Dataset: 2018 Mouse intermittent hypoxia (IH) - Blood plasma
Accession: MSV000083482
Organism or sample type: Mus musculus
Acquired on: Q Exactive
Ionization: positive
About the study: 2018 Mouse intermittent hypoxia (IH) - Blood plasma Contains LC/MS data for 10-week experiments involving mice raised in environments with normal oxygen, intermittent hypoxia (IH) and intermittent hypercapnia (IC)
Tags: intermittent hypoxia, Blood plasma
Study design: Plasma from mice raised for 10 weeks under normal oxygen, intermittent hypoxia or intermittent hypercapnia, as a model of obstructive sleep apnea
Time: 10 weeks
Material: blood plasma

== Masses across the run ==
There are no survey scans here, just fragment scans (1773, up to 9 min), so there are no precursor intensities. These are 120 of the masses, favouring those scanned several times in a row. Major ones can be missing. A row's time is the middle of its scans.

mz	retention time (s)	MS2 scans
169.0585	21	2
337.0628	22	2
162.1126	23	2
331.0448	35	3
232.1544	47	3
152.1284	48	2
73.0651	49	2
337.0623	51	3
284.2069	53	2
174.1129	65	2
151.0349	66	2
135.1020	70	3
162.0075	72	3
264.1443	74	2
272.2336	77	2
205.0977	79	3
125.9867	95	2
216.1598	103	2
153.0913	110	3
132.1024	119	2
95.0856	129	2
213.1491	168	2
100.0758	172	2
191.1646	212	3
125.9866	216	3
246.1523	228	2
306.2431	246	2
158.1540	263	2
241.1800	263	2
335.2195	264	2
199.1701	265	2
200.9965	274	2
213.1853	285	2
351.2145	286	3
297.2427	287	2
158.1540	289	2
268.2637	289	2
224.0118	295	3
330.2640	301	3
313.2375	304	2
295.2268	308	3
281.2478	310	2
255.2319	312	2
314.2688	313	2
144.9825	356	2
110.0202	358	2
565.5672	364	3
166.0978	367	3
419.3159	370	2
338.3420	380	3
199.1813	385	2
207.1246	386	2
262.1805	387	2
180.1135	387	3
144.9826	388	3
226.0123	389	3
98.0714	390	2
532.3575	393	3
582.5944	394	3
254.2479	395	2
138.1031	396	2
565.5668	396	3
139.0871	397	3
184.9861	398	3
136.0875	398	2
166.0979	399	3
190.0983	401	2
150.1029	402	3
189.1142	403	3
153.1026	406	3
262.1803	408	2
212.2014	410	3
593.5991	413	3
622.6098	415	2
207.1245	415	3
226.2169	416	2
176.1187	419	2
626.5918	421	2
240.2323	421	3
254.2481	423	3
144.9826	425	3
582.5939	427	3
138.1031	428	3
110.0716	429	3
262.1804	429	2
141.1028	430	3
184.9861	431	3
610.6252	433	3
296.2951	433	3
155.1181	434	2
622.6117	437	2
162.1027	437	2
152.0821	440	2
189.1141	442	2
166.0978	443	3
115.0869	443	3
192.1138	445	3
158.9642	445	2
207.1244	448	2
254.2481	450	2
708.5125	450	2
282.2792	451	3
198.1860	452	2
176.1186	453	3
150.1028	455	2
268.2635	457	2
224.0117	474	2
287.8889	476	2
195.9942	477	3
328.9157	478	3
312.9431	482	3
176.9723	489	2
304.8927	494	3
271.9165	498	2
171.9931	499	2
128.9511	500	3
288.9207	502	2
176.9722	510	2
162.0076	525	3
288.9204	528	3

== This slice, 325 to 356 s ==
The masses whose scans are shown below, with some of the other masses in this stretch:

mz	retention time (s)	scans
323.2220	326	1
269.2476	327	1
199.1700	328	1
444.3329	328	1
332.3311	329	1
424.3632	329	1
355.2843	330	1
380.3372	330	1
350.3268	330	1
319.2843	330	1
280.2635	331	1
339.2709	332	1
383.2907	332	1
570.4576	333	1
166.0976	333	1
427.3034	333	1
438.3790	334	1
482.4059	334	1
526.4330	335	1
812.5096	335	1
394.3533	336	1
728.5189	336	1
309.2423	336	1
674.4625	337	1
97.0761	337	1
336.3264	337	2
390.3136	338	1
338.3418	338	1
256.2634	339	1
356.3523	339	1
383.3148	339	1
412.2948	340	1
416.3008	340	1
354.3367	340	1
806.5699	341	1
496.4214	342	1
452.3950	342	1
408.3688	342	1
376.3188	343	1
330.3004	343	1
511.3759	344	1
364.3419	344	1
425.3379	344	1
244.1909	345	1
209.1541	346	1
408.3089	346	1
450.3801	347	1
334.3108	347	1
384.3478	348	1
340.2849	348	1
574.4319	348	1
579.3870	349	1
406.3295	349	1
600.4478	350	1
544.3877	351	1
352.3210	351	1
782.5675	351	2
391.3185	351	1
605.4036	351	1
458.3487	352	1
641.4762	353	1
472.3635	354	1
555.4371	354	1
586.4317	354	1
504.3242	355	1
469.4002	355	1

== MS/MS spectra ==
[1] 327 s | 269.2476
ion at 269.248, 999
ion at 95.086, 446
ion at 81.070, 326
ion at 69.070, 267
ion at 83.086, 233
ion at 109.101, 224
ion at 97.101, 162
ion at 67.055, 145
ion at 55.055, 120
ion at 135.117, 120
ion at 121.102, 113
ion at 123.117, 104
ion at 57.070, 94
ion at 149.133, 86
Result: The ion is C17H33O2+.
Peaks:
55.055 = C4H7+
57.070 = C4H9+
67.055 = C5H7+
69.070 = C5H9+
81.070 = C6H9+
83.086 = C6H11+
95.086 = C7H11+
97.101 = C7H13+
109.101 = C8H13+
121.102 = C9H13+
123.117 = C9H15+
135.117 = C10H15+
269.248 = C17H33O2+ precursor

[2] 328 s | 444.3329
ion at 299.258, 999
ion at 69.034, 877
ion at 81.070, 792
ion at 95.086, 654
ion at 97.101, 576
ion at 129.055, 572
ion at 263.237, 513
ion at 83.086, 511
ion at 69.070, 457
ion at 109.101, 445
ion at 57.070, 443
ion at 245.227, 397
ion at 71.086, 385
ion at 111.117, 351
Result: Likely formula C24H42O6 ([M+NH4]+, ion C24H46NO6+).
Peaks:
57.070 = C4H9+
69.034 = C4H5O+
69.070 = C5H9+
71.086 = C5H11+
81.070 = C6H9+
83.086 = C6H11+
95.086 = C7H11+
97.101 = C7H13+
109.101 = C8H13+
111.117 = C8H15+
129.055 = C6H9O3+
263.237 = C18H31O+
299.258 = C18H35O3+
Chance of each structure for C24H42O6 [M+NH4]+:
11% CCCCCCCCC1OC1CCCCCCCC(=O)OC1COC2C(O)COC12 (in silico)
7% CCCCCCC(O)CC=CCCCCCCCC(=O)OC1COC2C(O)COC12
82% something else

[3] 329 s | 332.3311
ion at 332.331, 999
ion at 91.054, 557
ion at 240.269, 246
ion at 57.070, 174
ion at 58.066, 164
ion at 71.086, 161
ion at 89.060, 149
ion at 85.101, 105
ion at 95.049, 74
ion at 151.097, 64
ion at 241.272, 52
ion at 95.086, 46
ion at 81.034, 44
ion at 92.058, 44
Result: Benzyl-dimethyl-tetradecylammonium, CCCCCCCCCCCCCC[N+](C)(C)Cc1ccccc1 or a close isomer (C23H42N, [M]+).
Peaks:
57.070 = C4H9+
58.066 = C3H8N+
71.086 = C5H11+
85.101 = C6H13+
91.054 = C7H7+
95.086 = C7H11+
240.269 = C16H34N+ loss of C7H8
332.331 = C23H42N+ precursor

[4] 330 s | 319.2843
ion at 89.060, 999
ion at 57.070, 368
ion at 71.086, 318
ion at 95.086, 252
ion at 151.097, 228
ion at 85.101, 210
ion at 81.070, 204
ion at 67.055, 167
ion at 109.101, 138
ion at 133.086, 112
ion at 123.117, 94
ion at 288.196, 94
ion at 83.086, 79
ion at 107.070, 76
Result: Level 3: C18H38O4 | [M+H]+ | Triethylene Glycol Monododecyl Ether or isomer | CCCCCCCCCCCCOCCOCCOCCO Chain, branch and double-bond positions are not determined.
Peaks:
57.070 = C4H9+
71.086 = C5H11+
85.101 = C6H13+
107.070 = C4H11O3+
151.097 = C6H15O4+

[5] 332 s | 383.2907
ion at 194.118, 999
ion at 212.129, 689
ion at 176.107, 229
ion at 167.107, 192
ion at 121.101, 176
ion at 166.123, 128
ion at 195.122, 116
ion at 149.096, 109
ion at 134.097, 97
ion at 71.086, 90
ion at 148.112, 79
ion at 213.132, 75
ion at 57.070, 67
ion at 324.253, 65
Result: Likely formula C21H35NO4 ([M+NH4]+, ion C21H39N2O4+).
Peaks:
57.070 = C4H9+
71.086 = C5H11+
121.101 = C9H13+
134.097 = C9H12N+
148.112 = C10H14N+
149.096 = C10H13O+
166.123 = C10H16NO+
167.107 = C10H15O2+
176.107 = C11H14NO+
194.118 = C11H16NO2+
212.129 = C11H18NO3+
324.253 = C19H34NO3+ loss of C2H5NO

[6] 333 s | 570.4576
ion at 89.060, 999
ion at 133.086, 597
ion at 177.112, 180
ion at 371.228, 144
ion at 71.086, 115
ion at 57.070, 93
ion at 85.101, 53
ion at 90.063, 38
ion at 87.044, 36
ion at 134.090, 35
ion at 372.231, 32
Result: Likely formula C29H60O9 ([M+NH4]+, ion C29H64NO9+).
Peaks:
57.070 = C4H9+
71.086 = C5H11+
85.101 = C6H13+
89.060 = C4H9O2+
133.086 = C6H13O3+
177.112 = C8H17O4+
371.228 = C16H35O9+
Chance of each structure for C29H60O9 [M+NH4]+:
26% CCCCCCCCCCCC(C)OCCOCCOCCOCCOCCOCCOCCOCCO
14% CCCCCCCCCCCCCOCCOCCOCCOCCOCCOCCOCCOCCO
4% CCCCCCCCCCC(CC)OCCOCCOCCOCCOCCOCCOCCOCCO (in silico)
3% CCCCCCC(CCCCCC)OCCOCCOCCOCCOCCOCCOCCOCCO (in silico)
53% something else

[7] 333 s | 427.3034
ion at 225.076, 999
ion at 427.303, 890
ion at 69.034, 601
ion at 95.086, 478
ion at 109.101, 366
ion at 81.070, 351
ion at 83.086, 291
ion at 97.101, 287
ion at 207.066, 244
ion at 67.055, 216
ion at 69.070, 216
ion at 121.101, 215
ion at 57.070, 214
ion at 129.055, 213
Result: Small ions: 129.055 C6H9O3+, 121.101 C9H13+, 109.101 C8H13+, 97.101 C7H13+, 95.086 C7H11+, 83.086 C6H11+, 81.070 C6H9+, 69.070 C5H9+, 69.034 C4H5O+, 67.055 C5H7+, 57.070 C4H9+. No formula scored well. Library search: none.

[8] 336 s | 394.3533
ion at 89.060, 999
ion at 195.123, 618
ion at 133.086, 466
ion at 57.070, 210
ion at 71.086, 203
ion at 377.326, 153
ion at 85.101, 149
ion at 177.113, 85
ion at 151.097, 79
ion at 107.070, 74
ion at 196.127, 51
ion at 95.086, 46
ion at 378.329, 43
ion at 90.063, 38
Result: Likely formula C21H44O5 ([M+NH4]+, ion C21H48NO5+).
Peaks:
57.070 = C4H9+
71.086 = C5H11+
85.101 = C6H13+
95.086 = C7H11+
107.070 = C4H11O3+
151.097 = C6H15O4+
195.123 = C8H19O5+
377.326 = C21H45O5+ loss of NH3

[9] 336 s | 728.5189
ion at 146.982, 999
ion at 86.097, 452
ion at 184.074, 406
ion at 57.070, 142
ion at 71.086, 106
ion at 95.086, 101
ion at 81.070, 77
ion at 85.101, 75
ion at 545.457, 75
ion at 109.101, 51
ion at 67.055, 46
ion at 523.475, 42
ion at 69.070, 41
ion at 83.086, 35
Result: Tentative composition C38H76NNaO8P+. Class: Glycerophospholipids.
Peaks:
57.070 = C4H9+
67.055 = C5H7+
69.070 = C5H9+
71.086 = C5H11+
81.070 = C6H9+
85.101 = C6H13+
86.097 = C5H12N+
95.086 = C7H11+
109.101 = C8H13+
146.982 = C2H5NaO4P+
523.475 = C33H63O4+

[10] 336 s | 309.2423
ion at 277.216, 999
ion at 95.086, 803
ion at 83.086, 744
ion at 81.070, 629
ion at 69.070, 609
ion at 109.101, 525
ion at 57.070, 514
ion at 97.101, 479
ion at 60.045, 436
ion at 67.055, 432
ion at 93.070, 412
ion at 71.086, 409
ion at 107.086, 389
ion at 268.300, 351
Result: The ion is C19H33O3+.
Peaks:
57.070 = C4H9+
67.055 = C5H7+
69.070 = C5H9+
71.086 = C5H11+
81.070 = C6H9+
83.086 = C6H11+
93.070 = C7H9+
95.086 = C7H11+
97.101 = C7H13+
107.086 = C8H11+
109.101 = C8H13+
277.216 = C18H29O2+ loss of CH4O

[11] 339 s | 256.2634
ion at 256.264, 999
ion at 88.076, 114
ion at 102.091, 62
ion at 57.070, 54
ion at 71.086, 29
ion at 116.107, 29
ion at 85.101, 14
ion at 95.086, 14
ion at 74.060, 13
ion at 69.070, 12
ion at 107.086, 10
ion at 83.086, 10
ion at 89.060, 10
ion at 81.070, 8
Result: Level 2: Palmitamide | C16H33NO | [M+H]+ | C(CCCCCCCCCCC)CCCC(N)=O Branching and double-bond position are not determined by this spectrum.
Peaks:
57.070 = C4H9+
69.070 = C5H9+
71.086 = C5H11+
74.060 = C3H8NO+
81.070 = C6H9+
83.086 = C6H11+
85.101 = C6H13+
88.076 = C4H10NO+
95.086 = C7H11+
102.091 = C5H12NO+
116.107 = C6H14NO+
256.264 = C16H34NO+ precursor

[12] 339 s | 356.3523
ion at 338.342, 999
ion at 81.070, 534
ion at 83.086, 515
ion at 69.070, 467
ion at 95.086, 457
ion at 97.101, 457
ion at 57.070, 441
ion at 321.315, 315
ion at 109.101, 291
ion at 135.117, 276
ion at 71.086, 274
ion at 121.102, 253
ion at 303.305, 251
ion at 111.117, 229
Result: Likely formula C22H45NO2 ([M+H]+, ion C22H46NO2+).
Peaks:
57.070 = C4H9+
69.070 = C5H9+
71.086 = C5H11+
81.070 = C6H9+
83.086 = C6H11+
95.086 = C7H11+
97.101 = C7H13+
109.101 = C8H13+
111.117 = C8H15+
121.102 = C9H13+
135.117 = C10H15+
303.305 = C22H39+ loss of 2 H2O + NH3
321.315 = C22H41O+ loss of H2O + NH3
338.342 = C22H44NO+ loss of H2O
Chance of each structure for C22H45NO2 [M+H]+:
6% NC(=O)CCCCCCCCCCCCCCCCCCCCCO (in silico)
94% something else

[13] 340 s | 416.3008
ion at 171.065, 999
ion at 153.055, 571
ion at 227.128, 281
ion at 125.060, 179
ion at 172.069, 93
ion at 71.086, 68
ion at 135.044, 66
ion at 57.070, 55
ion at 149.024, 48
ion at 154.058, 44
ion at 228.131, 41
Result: The ion is C22H42NO6+.
Peaks:
57.070 = C4H9+
71.086 = C5H11+
125.060 = C7H9O2+
135.044 = C8H7O2+
149.024 = C8H5O3+
153.055 = C8H9O3+
171.065 = C8H11O4+
227.128 = C12H19O4+

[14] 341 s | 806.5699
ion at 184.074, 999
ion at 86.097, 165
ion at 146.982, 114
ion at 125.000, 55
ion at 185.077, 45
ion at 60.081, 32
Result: Lipid PC 38:6 (C46H80NO8P, [M+H]+); chains and positions are not fixed.
Peaks:
86.097 = C5H12N+
125.000 = C2H6O4P+
184.074 = C5H15NO4P+

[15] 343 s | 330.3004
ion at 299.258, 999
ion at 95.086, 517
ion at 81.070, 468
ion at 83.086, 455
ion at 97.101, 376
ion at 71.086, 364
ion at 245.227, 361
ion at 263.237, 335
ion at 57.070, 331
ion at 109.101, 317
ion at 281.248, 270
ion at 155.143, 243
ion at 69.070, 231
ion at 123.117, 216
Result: The ion is C19H40NO3+.
Peaks:
57.070 = C4H9+
69.070 = C5H9+
71.086 = C5H11+
81.070 = C6H9+
83.086 = C6H11+
95.086 = C7H11+
97.101 = C7H13+
109.101 = C8H13+
123.117 = C9H15+
155.143 = C10H19O+
245.227 = C18H29+
263.237 = C18H31O+
281.248 = C18H33O2+
299.258 = C18H35O3+ loss of CH5N

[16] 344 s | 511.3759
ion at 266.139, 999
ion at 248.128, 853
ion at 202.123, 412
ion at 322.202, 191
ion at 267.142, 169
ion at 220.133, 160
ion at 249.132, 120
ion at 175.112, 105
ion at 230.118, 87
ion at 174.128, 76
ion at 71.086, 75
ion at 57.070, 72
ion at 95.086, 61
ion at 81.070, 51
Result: Small ions: 174.128 C12H16N+, 95.086 C7H11+, 81.070 C6H9+, 71.086 C5H11+, 57.070 C4H9+. Tentative formulas, best first: C28H51N2O6+ 0.17. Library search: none.

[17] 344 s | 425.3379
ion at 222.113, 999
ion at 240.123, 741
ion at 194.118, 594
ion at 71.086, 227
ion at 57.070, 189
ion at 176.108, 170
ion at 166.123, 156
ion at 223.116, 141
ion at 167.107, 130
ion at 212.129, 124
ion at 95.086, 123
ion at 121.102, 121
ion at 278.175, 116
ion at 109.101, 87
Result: Likely formula C24H41NO4 ([M+NH4]+, ion C24H45N2O4+).
Peaks:
57.070 = C4H9+
71.086 = C5H11+
95.086 = C7H11+
109.101 = C8H13+
121.102 = C9H13+
166.123 = C10H16NO+
167.107 = C10H15O2+
176.108 = C11H14NO+
194.118 = C11H16NO2+
212.129 = C11H18NO3+
222.113 = C12H16NO3+
240.123 = C12H18NO4+

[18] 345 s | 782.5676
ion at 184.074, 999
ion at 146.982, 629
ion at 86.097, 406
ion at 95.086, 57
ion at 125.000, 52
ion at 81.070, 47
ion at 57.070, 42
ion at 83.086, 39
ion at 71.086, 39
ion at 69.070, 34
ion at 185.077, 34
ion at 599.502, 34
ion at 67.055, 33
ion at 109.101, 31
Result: The ion is C42H82NNaO8P+.
Peaks:
57.070 = C4H9+
81.070 = C6H9+
86.097 = C5H12N+
95.086 = C7H11+
146.982 = C2H5NaO4P+

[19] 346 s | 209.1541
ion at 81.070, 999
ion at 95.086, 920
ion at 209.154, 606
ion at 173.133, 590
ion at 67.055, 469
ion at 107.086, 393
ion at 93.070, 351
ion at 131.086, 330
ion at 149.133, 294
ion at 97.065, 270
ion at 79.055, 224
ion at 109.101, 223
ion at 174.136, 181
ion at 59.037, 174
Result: The ion is C13H21O2+.
Peaks:
67.055 = C5H7+
79.055 = C6H7+
81.070 = C6H9+
93.070 = C7H9+
95.086 = C7H11+
97.065 = C6H9O+
107.086 = C8H11+
109.101 = C8H13+
131.086 = C10H11+
149.133 = C11H17+ loss of C2H4O2
173.133 = C13H17+ loss of 2 H2O
209.154 = C13H21O2+ precursor

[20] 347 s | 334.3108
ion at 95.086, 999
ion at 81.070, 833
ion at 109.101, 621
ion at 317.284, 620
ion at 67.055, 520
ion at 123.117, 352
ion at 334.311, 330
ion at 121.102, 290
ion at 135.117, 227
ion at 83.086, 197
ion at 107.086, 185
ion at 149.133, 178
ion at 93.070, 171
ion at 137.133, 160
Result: The ion is C22H40NO+.
Peaks:
67.055 = C5H7+
81.070 = C6H9+
83.086 = C6H11+
93.070 = C7H9+
95.086 = C7H11+
107.086 = C8H11+
109.101 = C8H13+
121.102 = C9H13+
123.117 = C9H15+
135.117 = C10H15+
137.133 = C10H17+
149.133 = C11H17+
317.284 = C22H37O+ loss of NH3
334.311 = C22H40NO+ precursor

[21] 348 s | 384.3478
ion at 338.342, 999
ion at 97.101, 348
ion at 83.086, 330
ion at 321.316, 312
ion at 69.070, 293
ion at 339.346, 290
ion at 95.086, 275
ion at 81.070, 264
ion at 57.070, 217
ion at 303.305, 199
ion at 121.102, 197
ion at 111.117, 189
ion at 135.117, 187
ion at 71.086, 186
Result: Likely formula C23H45NO3 ([M+H]+, ion C23H46NO3+).
Peaks:
57.070 = C4H9+
69.070 = C5H9+
71.086 = C5H11+
81.070 = C6H9+
83.086 = C6H11+
95.086 = C7H11+
97.101 = C7H13+
111.117 = C8H15+
121.102 = C9H13+
135.117 = C10H15+
303.305 = C22H39+
321.316 = C22H41O+ loss of CH5NO2
338.342 = C22H44NO+ loss of CH2O2
Chance of each structure for C23H45NO3 [M+H]+:
14% 23-amino-23-oxotricosanoic acid, NC(=O)CCCCCCCCCCCCCCCCCCCCCC(=O)O
86% something else

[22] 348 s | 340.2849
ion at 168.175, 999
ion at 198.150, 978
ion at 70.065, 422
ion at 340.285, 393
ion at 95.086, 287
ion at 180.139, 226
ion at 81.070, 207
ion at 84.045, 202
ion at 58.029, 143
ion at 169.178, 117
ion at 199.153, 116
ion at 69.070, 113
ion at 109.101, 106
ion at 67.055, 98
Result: The ion is C20H38NO3+.
Peaks:
58.029 = C2H4NO+
67.055 = C5H7+
69.070 = C5H9+
70.065 = C4H8N+
81.070 = C6H9+
84.045 = C4H6NO+
95.086 = C7H11+
109.101 = C8H13+
168.175 = C11H22N+
180.139 = C11H18NO+
198.150 = C11H20NO2+
340.285 = C20H38NO3+ precursor

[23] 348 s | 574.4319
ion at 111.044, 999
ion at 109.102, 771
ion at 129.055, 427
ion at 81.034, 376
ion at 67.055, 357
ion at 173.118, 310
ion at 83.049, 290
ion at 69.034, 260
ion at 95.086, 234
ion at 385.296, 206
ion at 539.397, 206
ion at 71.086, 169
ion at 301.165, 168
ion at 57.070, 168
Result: Likely formula C31H56O8 ([M+NH4]+, ion C31H60NO8+).
Peaks:
57.070 = C4H9+
67.055 = C5H7+
69.034 = C4H5O+
71.086 = C5H11+
81.034 = C5H5O+
83.049 = C5H7O+
95.086 = C7H11+
109.102 = C8H13+
111.044 = C6H7O2+
129.055 = C6H9O3+
173.118 = C9H17O3+
301.165 = C15H25O6+
385.296 = C22H41O5+
539.397 = C31H55O7+ loss of H2O + NH3

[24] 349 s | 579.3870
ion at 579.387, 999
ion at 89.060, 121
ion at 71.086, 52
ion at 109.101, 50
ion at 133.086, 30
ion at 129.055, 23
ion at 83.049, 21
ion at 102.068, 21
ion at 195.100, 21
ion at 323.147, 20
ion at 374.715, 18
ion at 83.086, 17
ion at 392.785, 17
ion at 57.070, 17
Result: Elutes with scan 23, and together they fit one molecule, C31H56O8, as [M+NH4]+ there and [M+Na]+ here. That would make the ion C31H56NaO8+.
Peaks:
57.070 = C4H9+
71.086 = C5H11+
83.049 = C5H7O+
83.086 = C6H11+
109.101 = C8H13+
129.055 = C6H9O3+
195.100 = C9H16NaO3+
323.147 = C15H24NaO6+
579.387 = C31H56NaO8+ precursor

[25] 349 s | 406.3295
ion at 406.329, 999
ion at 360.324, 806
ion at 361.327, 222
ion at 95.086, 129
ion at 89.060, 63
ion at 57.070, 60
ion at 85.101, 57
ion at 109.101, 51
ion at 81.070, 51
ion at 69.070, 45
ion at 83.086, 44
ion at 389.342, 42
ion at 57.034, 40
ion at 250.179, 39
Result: Comes out with scan 21, and the two masses fit one molecule, C23H45NO3, as [M+H]+ there and [M+Na]+ here. So this ion is probably C23H45NNaO3+.
Peaks:
57.034 = C3H5O+
57.070 = C4H9+
69.070 = C5H9+
81.070 = C6H9+
83.086 = C6H11+
85.101 = C6H13+
95.086 = C7H11+
109.101 = C8H13+
250.179 = C13H25NNaO2+
360.324 = C22H43NNaO+ loss of CH2O2
406.329 = C23H45NNaO3+ precursor

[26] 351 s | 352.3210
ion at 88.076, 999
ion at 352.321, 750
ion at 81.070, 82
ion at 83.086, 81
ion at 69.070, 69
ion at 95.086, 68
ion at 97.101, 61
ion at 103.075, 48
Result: Likely formula C22H41NO2 ([M+H]+, ion C22H42NO2+). Class: Oxazinanes.
Peaks:
69.070 = C5H9+
81.070 = C6H9+
83.086 = C6H11+
88.076 = C4H10NO+
95.086 = C7H11+
97.101 = C7H13+
103.075 = C5H11O2+
352.321 = C22H42NO2+ precursor
Chance of each structure for C22H41NO2 [M+H]+:
45% 1-morpholin-4-yloctadec-9-en-1-one, CCCCCCCCC=CCCCCCCCC(=O)N1CCOCC1
55% something else

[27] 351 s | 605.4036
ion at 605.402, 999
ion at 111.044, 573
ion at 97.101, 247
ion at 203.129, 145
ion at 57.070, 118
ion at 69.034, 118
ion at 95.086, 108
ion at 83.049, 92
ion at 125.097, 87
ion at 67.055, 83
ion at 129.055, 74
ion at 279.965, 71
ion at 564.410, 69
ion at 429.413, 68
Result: Likely formula C33H58O8 ([M+Na]+, ion C33H58NaO8+). This ion alone may not settle the call.
Peaks:
57.070 = C4H9+
67.055 = C5H7+
69.034 = C4H5O+
83.049 = C5H7O+
95.086 = C7H11+
97.101 = C7H13+
111.044 = C6H7O2+
125.097 = C8H13O+
129.055 = C6H9O3+
203.129 = C10H19O4+
605.402 = C33H58NaO8+ precursor

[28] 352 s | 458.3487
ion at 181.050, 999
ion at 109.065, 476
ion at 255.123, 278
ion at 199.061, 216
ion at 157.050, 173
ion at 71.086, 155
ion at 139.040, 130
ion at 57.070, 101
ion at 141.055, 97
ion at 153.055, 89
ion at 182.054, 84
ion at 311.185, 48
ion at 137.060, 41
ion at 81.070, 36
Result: The ion is C25H48NO6+.
Peaks:
57.070 = C4H9+
71.086 = C5H11+
109.065 = C7H9O+
137.060 = C8H9O2+
139.040 = C7H7O3+
141.055 = C7H9O3+
153.055 = C8H9O3+
157.050 = C7H9O4+
181.050 = C9H9O4+
199.061 = C9H11O5+

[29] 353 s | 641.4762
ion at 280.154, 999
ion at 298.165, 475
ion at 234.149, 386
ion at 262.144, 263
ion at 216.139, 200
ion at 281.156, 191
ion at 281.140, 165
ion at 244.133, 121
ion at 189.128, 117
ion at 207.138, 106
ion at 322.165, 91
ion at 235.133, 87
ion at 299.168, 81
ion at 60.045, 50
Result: Tentative composition C35H65N2O8+.
Peaks:
60.045 = C2H6NO+
189.128 = C13H17O+
207.138 = C13H19O2+
216.139 = C14H18NO+
234.149 = C14H20NO2+
235.133 = C14H19O3+
244.133 = C15H18NO2+
262.144 = C15H20NO3+
280.154 = C15H22NO4+
281.140 = C18H19NO2+•
298.165 = C15H24NO5+
322.165 = C17H24NO5+

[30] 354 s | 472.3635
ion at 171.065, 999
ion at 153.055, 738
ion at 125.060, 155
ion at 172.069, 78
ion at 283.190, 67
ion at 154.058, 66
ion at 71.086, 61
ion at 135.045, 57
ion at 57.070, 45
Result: Likely formula C26H46O6 ([M+NH4]+, ion C26H50NO6+).
Peaks:
57.070 = C4H9+
71.086 = C5H11+
125.060 = C7H9O2+
135.045 = C8H7O2+
153.055 = C8H9O3+
171.065 = C8H11O4+
283.190 = C16H27O4+

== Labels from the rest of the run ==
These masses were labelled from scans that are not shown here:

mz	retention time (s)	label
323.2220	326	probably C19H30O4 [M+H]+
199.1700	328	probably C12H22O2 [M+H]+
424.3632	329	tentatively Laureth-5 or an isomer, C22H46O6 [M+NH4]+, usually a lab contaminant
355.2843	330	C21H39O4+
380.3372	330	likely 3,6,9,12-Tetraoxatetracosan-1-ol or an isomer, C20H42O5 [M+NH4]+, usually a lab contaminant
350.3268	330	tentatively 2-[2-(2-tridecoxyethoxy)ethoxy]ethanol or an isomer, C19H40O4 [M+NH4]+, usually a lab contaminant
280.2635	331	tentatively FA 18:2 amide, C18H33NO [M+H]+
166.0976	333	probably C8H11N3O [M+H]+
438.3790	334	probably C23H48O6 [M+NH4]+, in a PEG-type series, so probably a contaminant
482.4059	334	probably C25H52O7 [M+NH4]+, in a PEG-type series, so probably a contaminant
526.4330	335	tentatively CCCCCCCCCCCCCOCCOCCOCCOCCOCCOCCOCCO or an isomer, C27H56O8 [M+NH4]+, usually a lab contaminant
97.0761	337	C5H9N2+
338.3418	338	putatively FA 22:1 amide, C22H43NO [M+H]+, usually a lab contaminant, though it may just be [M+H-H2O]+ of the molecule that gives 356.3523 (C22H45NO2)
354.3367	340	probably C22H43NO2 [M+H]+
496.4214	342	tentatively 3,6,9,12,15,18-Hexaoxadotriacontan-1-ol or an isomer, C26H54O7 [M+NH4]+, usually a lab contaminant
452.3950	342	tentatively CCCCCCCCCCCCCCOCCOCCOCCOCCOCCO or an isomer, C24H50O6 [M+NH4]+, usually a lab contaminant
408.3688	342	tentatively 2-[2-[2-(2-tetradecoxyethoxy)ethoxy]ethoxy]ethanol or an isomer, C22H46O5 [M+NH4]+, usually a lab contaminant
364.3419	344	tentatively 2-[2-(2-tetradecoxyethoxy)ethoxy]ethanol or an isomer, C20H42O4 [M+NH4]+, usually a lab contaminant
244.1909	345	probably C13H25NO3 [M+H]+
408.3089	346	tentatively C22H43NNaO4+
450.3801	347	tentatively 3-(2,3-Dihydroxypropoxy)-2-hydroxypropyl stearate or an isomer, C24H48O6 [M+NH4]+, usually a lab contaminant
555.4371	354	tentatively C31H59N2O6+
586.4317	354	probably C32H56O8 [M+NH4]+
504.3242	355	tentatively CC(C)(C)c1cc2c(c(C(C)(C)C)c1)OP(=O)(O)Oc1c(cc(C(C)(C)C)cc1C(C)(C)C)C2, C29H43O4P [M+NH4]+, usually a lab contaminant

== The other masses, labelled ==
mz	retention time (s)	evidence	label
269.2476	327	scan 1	C17H33O2+
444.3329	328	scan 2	probably C24H42O6 [M+NH4]+
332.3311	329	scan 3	Benzyl-dimethyl-tetradecylammonium or an isomer, C23H42N [M]+, usually a lab contaminant
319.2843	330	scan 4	tentatively Triethylene Glycol Monododecyl Ether or an isomer, C18H38O4 [M+H]+, usually a lab contaminant
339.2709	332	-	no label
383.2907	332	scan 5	probably C21H35NO4 [M+NH4]+
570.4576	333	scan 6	probably C29H60O9 [M+NH4]+, in a PEG-type series, so probably a contaminant
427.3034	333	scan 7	no label
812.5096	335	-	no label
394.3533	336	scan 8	probably C21H44O5 [M+NH4]+, in a PEG-type series, so probably a contaminant
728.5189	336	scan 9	tentatively C38H76NNaO8P+
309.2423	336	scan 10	C19H33O3+
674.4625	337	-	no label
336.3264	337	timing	probably [M+H-H2O]+ of the molecule that gives 354.3367 (C22H43NO2)
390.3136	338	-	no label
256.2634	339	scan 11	putatively Palmitamide or an isomer, C16H33NO [M+H]+, usually a lab contaminant
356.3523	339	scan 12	probably C22H45NO2 [M+H]+
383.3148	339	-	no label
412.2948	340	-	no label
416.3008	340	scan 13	C22H42NO6+
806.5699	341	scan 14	PC 38:6, C46H80NO8P [M+H]+
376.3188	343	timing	probably [M+Na]+ of the molecule that gives 354.3367 (C22H43NO2)
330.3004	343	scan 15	C19H40NO3+
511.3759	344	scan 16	no label
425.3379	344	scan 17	probably C24H41NO4 [M+NH4]+
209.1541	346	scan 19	C13H21O2+
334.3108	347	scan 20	C22H40NO+
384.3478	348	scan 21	probably C23H45NO3 [M+H]+
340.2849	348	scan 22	C20H38NO3+
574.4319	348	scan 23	probably C31H56O8 [M+NH4]+
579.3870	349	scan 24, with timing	probably [M+Na]+ of the molecule that gives 574.4319 (C31H56O8)
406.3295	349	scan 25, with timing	probably [M+Na]+ of the molecule that gives 384.3478 (C23H45NO3)
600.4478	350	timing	probably [M+NH4]+ of the molecule that gives 605.4036 (C33H58O8)
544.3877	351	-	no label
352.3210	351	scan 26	probably C22H41NO2 [M+H]+
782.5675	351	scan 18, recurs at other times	C42H82NNaO8P+ (perhaps background, or a peak's tail)
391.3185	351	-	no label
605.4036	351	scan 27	probably C33H58O8 [M+Na]+
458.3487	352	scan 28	C25H48NO6+
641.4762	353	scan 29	tentatively C35H65N2O8+
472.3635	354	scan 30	probably C26H46O6 [M+NH4]+
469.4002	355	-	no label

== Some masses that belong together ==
- At 340 s, 3 masses probably come from one molecule, C22H43NO2: 354.3367 [M+H]+, 376.3188 [M+Na]+ and 336.3264 [M+H-H2O]+.
- At 348 s, 2 masses probably come from one molecule, C23H45NO3: 384.3478 [M+H]+ and 406.3295 [M+Na]+.
- At 348 s, 2 masses probably come from one molecule, C31H56O8: 574.4319 [M+NH4]+ and 579.3870 [M+Na]+.
- At 351 s, 2 masses probably come from one molecule, C33H58O8: 605.4036 [M+Na]+ and 600.4478 [M+NH4]+.